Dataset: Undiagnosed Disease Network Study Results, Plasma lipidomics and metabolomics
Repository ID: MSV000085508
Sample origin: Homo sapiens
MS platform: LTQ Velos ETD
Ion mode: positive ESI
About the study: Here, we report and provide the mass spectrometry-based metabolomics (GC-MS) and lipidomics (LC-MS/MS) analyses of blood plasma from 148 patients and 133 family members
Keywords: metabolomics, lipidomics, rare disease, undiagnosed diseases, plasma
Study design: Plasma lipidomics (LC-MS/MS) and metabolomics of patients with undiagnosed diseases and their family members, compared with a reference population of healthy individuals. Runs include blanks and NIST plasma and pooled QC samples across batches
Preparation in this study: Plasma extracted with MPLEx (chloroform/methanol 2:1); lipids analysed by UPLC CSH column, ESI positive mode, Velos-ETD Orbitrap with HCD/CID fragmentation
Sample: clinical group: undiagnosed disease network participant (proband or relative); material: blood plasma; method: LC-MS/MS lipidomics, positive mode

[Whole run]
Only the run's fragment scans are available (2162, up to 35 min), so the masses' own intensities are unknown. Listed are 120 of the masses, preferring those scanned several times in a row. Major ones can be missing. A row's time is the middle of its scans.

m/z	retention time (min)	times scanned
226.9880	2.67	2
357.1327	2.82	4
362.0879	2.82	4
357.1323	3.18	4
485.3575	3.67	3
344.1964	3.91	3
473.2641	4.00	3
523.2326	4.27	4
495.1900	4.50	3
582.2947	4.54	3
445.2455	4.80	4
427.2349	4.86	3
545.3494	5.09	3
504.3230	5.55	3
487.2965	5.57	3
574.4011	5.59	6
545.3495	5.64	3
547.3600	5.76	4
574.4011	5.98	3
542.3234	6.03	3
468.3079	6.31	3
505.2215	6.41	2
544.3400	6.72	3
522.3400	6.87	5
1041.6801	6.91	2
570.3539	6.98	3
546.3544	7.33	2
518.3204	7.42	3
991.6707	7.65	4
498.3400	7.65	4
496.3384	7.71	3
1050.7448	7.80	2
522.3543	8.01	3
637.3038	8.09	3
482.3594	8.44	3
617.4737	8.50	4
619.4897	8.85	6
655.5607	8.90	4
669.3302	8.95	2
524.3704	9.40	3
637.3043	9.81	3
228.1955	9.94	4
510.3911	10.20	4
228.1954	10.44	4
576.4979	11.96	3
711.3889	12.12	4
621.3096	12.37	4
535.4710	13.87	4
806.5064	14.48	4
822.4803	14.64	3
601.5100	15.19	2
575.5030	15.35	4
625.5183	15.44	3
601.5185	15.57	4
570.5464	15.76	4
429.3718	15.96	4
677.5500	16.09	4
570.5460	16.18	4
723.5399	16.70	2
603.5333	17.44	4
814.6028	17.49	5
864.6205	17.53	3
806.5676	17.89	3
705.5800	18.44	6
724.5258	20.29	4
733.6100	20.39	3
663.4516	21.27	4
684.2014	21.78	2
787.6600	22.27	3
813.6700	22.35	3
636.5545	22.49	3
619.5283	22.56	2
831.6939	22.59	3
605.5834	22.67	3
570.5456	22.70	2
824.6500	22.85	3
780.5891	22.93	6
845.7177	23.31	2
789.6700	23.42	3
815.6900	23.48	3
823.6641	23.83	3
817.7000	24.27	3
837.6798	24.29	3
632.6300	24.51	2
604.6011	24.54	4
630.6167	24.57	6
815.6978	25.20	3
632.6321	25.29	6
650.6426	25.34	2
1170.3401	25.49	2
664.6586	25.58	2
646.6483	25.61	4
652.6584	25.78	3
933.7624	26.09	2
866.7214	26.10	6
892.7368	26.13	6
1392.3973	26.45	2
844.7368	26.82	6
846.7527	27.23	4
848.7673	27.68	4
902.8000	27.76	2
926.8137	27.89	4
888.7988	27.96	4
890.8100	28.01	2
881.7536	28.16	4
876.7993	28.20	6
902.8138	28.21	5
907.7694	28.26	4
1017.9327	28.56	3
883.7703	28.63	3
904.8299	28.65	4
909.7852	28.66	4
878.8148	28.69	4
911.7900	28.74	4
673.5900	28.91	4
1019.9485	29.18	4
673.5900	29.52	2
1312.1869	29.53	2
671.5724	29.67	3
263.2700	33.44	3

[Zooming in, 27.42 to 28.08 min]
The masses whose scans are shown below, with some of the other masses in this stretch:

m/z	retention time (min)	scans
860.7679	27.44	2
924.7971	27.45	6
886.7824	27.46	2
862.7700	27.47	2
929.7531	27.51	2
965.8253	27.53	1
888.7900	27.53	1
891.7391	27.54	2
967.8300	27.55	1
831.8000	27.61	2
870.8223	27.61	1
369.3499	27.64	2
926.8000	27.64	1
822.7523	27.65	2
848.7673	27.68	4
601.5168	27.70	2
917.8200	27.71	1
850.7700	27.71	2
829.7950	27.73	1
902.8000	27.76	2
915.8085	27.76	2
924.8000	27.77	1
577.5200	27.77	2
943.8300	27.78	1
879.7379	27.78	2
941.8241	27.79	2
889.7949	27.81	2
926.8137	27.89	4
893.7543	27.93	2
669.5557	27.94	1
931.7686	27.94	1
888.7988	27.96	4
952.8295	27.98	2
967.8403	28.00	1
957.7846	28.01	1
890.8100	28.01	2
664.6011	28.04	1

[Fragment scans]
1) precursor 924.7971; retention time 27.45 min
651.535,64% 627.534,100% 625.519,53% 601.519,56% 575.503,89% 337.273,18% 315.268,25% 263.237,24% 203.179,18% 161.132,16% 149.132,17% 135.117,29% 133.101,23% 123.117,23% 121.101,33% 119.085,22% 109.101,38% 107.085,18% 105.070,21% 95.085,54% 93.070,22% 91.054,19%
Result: Level 3: TG 56:6 | C59H102O6 | [M+NH4]+.
Peaks: 91.054 C7H7+; 93.070 C7H9+; 95.085 C7H11+; 105.070 C8H9+; 107.085 C8H11+; 109.101 C8H13+; 119.085 C9H11+; 121.101 C9H13+; 123.117 C9H15+; 133.101 C10H13+; 135.117 C10H15+; 149.132 C11H17+; 161.132 C12H17+; 203.179 C15H23+; 263.237 C18H31O+; 315.268 C22H35O+; 337.273 C21H37O3+; 575.503 C37H67O4+; 601.519 C39H69O4+; 625.519 C41H69O4+; 627.534 C41H71O4+; 651.535 C43H71O4+

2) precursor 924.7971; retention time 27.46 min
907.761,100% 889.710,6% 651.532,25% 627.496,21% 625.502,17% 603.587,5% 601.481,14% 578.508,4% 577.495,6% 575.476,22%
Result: Composition C59H106NO6+; not identified further.

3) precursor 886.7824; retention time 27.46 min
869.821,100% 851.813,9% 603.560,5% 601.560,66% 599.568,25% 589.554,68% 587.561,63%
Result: Best ion formula, uncertain: C56H104NO6+.

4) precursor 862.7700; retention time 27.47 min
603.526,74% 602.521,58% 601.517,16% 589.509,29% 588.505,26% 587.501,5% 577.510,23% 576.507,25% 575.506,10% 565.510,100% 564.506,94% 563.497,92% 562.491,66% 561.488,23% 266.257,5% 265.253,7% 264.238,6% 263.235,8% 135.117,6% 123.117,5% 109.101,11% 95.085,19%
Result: Fragments with one fitting formula: 135.117 C10H15+, 123.117 C9H15+, 109.101 C8H13+, 95.085 C7H11+.

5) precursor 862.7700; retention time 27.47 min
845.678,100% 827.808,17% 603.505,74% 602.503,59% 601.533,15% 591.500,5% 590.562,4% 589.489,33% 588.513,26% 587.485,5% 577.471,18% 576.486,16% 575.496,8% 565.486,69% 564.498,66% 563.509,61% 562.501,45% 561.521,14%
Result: Best ion formula, uncertain: C54H102NO6+. The selected precursor is its M+2 isotope peak.

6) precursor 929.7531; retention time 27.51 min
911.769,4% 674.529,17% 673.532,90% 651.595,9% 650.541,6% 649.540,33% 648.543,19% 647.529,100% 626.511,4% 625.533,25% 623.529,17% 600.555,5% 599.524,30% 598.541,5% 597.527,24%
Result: Elutes with scan 1, and together they fit one molecule, C59H102O6, as [M+NH4]+ there and [M+Na]+ here. That would make the ion C59H102NaO6+.

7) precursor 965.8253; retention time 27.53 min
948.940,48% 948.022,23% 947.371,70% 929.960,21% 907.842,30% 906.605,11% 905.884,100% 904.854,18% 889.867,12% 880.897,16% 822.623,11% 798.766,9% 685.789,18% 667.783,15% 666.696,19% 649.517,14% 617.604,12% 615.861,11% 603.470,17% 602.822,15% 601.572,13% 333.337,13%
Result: Best ion formula, uncertain: C61H109N2O6+. Another ion of the same compound would help confirm this.

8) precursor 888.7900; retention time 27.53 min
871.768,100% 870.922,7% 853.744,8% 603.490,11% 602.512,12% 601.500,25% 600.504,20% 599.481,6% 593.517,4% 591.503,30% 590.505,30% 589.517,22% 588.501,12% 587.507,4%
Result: Composition C56H104NO6+; not identified further. The selected precursor is its M+2 isotope peak.

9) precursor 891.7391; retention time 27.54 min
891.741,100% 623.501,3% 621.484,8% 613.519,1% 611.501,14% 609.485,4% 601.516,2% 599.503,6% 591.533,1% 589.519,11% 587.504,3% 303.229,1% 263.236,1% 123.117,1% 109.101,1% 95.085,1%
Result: Best ion formula, uncertain: C56H100NaO6+.
Peaks: 95.085 C7H11+; 109.101 C8H13+; 123.117 C9H15+; 263.236 C18H31O+; 303.229 C18H32NaO2+; 587.504 C38H67O4+; 589.519 C38H69O4+; 599.503 C39H67O4+; 613.519 C40H69O4+; 621.484 C39H66NaO4+; 891.741 C56H100NaO6+ precursor

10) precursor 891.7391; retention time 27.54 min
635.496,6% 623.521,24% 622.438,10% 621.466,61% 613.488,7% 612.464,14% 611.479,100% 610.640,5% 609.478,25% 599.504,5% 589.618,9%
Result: Composition C56H100NaO6+; not identified further. A better scan would help confirm this.

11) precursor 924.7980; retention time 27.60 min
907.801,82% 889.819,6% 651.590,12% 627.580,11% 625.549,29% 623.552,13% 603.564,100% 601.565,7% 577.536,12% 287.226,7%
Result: Best ion formula, uncertain: C59H106NO6+.

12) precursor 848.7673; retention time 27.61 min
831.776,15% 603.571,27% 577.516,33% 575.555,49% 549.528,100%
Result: Composition C53H102NO6+; not identified further.

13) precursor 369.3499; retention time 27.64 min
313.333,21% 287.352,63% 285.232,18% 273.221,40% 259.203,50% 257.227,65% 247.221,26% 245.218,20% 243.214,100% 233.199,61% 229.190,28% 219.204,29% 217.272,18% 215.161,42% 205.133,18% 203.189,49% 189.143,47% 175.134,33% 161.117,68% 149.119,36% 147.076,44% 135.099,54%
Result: Best ion formula, uncertain: C27H45+. A better scan would help confirm this. Some main peaks are unassigned, so the spectrum may be mixed.

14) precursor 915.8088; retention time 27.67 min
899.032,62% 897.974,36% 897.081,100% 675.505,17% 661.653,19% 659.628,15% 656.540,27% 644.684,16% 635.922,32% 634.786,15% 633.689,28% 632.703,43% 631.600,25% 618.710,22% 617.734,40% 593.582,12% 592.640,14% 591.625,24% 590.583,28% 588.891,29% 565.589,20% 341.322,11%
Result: Best ion formula, uncertain: C57H107N2O6+. Another ion of the same compound would help confirm this.

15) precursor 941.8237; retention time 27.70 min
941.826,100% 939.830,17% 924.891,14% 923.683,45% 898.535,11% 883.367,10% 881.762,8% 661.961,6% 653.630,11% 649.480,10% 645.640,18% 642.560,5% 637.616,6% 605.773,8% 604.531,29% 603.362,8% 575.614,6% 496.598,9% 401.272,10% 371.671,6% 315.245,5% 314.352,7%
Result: Best ion formula, uncertain: C59H109N2O6+. Another ion of the same compound would help confirm this.

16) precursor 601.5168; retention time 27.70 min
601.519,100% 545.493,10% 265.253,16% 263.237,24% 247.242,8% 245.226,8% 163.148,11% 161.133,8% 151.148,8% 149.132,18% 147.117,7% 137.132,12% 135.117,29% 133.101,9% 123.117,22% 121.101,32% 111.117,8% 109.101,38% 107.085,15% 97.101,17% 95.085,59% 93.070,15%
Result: Best ion formula, uncertain: C39H69O4+.
Peaks: 93.070 C7H9+; 95.085 C7H11+; 97.101 C7H13+; 107.085 C8H11+; 109.101 C8H13+; 111.117 C8H15+; 121.101 C9H13+; 123.117 C9H15+; 133.101 C10H13+; 135.117 C10H15+; 137.132 C10H17+; 147.117 C11H15+; 149.132 C11H17+; 151.148 C11H19+; 161.133 C12H17+; 163.148 C12H19+; 245.226 C18H29+; 247.242 C18H31+; 263.237 C18H31O+; 265.253 C18H33O+; 545.493 C36H65O3+; 601.519 C39H69O4+ precursor

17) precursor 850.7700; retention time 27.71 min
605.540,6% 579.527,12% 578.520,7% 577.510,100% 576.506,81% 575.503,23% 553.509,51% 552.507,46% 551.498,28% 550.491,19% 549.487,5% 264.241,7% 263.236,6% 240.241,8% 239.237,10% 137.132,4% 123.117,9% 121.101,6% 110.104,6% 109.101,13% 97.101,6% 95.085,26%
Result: Best ion formula, uncertain: C53H102NO6+. The selected precursor is its M+2 isotope peak.

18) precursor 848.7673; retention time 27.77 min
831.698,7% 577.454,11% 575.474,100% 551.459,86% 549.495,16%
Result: Best ion formula, uncertain: C53H102NO6+. Some main peaks are unassigned, so the spectrum may be mixed.

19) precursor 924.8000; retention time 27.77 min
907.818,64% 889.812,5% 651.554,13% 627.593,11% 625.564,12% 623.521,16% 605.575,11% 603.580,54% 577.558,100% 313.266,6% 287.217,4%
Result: Best ion formula, uncertain: C59H106NO6+. A better scan would help confirm this.
Peaks: 577.558 C41H71N+•; 627.593 C39H79O5+; 651.554 C40H75O6+

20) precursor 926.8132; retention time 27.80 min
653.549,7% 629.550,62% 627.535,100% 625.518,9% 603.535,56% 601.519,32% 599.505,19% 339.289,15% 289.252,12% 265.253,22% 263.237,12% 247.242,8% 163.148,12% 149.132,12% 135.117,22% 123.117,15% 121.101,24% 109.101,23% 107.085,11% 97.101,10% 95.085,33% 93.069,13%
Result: Lipid: TG 56:5 (C59H104O6, [M+NH4]+).
Peaks: 93.069 C7H9+; 95.085 C7H11+; 97.101 C7H13+; 107.085 C8H11+; 109.101 C8H13+; 121.101 C9H13+; 123.117 C9H15+; 135.117 C10H15+; 149.132 C11H17+; 163.148 C12H19+; 247.242 C18H31+; 263.237 C18H31O+; 265.253 C18H33O+; 289.252 C20H33O+; 339.289 C21H39O3+; 599.505 C39H67O4+; 601.519 C39H69O4+; 603.535 C39H71O4+; 625.518 C41H69O4+; 627.535 C41H71O4+; 629.550 C41H73O4+; 653.549 C43H73O4+

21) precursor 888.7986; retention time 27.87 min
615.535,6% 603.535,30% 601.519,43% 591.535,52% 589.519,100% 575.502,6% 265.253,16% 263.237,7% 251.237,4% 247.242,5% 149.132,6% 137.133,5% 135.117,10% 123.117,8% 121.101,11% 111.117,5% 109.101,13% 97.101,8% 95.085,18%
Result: Level 3: TG 53:3 | C56H102O6 | [M+NH4]+.
Peaks: 95.085 C7H11+; 97.101 C7H13+; 109.101 C8H13+; 111.117 C8H15+; 121.101 C9H13+; 123.117 C9H15+; 135.117 C10H15+; 137.133 C10H17+; 149.132 C11H17+; 247.242 C18H31+; 251.237 C17H31O+; 263.237 C18H31O+; 265.253 C18H33O+; 575.502 C37H67O4+; 589.519 C38H69O4+; 591.535 C38H71O4+; 601.519 C39H69O4+; 603.535 C39H71O4+; 615.535 C40H71O4+

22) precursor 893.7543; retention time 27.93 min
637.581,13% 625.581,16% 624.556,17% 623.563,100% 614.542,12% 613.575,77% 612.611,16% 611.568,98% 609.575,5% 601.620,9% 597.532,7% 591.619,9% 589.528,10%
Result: Appears at about the same time as scan 21, and the two masses fit one molecule, C56H102O6, as [M+NH4]+ there and [M+Na]+ here. That would make the ion C56H102NaO6+.

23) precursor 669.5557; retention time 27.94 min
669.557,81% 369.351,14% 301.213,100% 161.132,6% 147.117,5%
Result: Tentatively the lipid CE 18:3 (C45H74O2, [M+Na]+).
Peaks: 147.117 C11H15+; 161.132 C12H17+; 301.213 C18H30NaO2+; 369.351 C27H45+; 669.557 C45H74NaO2+ precursor

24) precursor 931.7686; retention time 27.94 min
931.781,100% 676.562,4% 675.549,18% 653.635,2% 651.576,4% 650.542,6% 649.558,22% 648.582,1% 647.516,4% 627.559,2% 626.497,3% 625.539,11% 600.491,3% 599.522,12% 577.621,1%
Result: Comes out with scan 20, and the two masses fit one molecule, C59H104O6, as [M+NH4]+ there and [M+Na]+ here. So this ion is probably C59H104NaO6+.

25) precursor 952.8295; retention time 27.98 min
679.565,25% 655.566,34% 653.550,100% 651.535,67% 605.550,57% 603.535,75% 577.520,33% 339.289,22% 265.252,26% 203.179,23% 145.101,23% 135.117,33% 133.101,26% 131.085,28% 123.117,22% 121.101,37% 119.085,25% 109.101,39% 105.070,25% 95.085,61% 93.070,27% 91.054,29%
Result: Level 3: TG 58:6 | C61H106O6 | [M+NH4]+.
Peaks: 91.054 C7H7+; 93.070 C7H9+; 95.085 C7H11+; 105.070 C8H9+; 109.101 C8H13+; 119.085 C9H11+; 121.101 C9H13+; 123.117 C9H15+; 131.085 C10H11+; 133.101 C10H13+; 135.117 C10H15+; 145.101 C11H13+; 203.179 C15H23+; 265.252 C18H33O+; 339.289 C21H39O3+; 577.520 C37H69O4+; 603.535 C39H71O4+; 605.550 C39H73O4+; 651.535 C43H71O4+; 653.550 C43H73O4+; 655.566 C43H75O4+; 679.565 C45H75O4+

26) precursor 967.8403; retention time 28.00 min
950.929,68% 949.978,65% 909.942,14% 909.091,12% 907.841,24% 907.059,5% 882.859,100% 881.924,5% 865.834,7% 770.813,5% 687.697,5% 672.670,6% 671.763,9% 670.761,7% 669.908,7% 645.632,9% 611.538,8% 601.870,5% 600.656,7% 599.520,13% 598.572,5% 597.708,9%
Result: Best ion formula, uncertain: C61H111N2O6+. Another ion of the same compound would help confirm this.

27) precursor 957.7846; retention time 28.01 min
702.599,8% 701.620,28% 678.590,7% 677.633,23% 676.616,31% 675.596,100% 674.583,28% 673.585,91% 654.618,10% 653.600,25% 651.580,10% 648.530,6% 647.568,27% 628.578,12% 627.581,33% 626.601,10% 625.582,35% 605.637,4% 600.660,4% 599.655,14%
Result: Comes out with scan 25, and together they fit one molecule, C61H106O6, as [M+NH4]+ there and [M+Na]+ here. So this ion is probably C61H106NaO6+.

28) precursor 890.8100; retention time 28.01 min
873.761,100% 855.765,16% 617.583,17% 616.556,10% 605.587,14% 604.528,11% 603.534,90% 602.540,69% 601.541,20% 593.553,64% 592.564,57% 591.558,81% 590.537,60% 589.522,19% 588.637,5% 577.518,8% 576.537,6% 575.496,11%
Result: Best ion formula, uncertain: C56H108NO6+. A better scan would help confirm this.
Peaks: 576.537 C37H70NO3+; 577.518 C37H69O4+; 590.537 C34H72NO6+; 592.564 C38H74NO3+; 601.541 C36H73O6+; 603.534 C39H71O4+; 604.528 C38H70NO4+; 605.587 C40H77O3+

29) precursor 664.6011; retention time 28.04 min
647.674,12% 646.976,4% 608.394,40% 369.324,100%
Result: Best ion formula, uncertain: C45H78NO2+. A better scan would help confirm this. Some main peaks are unassigned, so the spectrum may be mixed.

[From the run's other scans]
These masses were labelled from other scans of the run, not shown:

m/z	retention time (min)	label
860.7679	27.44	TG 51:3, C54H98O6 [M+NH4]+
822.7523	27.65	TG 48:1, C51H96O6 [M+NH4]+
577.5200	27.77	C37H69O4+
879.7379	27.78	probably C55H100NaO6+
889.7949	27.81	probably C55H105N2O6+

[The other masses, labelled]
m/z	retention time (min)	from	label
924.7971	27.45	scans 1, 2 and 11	TG 56:6, C59H102O6 [M+NH4]+
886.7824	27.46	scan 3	tentatively C56H104NO6+
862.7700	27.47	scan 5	perhaps an isotope peak of C54H102NO6+
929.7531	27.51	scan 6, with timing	probably [M+Na]+ of the molecule that gives 924.7971 (TG 56:6)
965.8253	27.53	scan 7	tentatively C61H109N2O6+
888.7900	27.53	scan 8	perhaps an isotope peak of C56H104NO6+
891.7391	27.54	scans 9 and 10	tentatively C56H100NaO6+
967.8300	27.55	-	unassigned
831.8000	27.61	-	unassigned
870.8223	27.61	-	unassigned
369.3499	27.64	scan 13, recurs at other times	tentatively C27H45+ (the spectrum may be mixed) (perhaps background, or a peak's tail)
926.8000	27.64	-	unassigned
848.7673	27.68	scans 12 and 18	probably C53H102NO6+
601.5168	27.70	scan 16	tentatively C39H69O4+
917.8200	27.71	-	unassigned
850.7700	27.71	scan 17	perhaps an isotope peak of C53H102NO6+
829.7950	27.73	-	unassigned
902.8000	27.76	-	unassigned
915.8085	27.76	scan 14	tentatively C57H107N2O6+
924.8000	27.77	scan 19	tentatively C59H106NO6+
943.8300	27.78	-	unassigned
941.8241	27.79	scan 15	tentatively C59H109N2O6+
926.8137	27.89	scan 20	TG 56:5, C59H104O6 [M+NH4]+
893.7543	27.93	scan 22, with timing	probably [M+Na]+ of the molecule that gives 888.7988 (TG 53:3)
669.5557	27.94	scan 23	tentatively CE 18:3, C45H74O2 [M+Na]+
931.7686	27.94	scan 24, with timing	probably [M+Na]+ of the molecule that gives 926.8137 (TG 56:5)
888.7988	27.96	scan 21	TG 53:3, C56H102O6 [M+NH4]+
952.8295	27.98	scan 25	TG 58:6, C61H106O6 [M+NH4]+
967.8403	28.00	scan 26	tentatively C61H111N2O6+
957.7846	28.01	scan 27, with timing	probably [M+Na]+ of the molecule that gives 952.8295 (TG 58:6)
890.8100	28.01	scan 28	tentatively C56H108NO6+
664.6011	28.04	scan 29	tentatively C45H78NO2+ (the spectrum may be mixed)

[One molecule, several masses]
- At 27.45 min, 2 masses probably come from one molecule, TG 56:6 (C59H102O6): 924.7971 [M+NH4]+ and 929.7531 [M+Na]+.
- At 27.89 min, 2 masses probably come from one molecule, TG 56:5 (C59H104O6): 926.8137 [M+NH4]+ and 931.7686 [M+Na]+.
- At 27.96 min, 2 masses probably come from one molecule, TG 53:3 (C56H102O6): 888.7988 [M+NH4]+ and 893.7543 [M+Na]+.
- At 27.98 min, 2 masses probably come from one molecule, TG 58:6 (C61H106O6): 952.8295 [M+NH4]+ and 957.7846 [M+Na]+.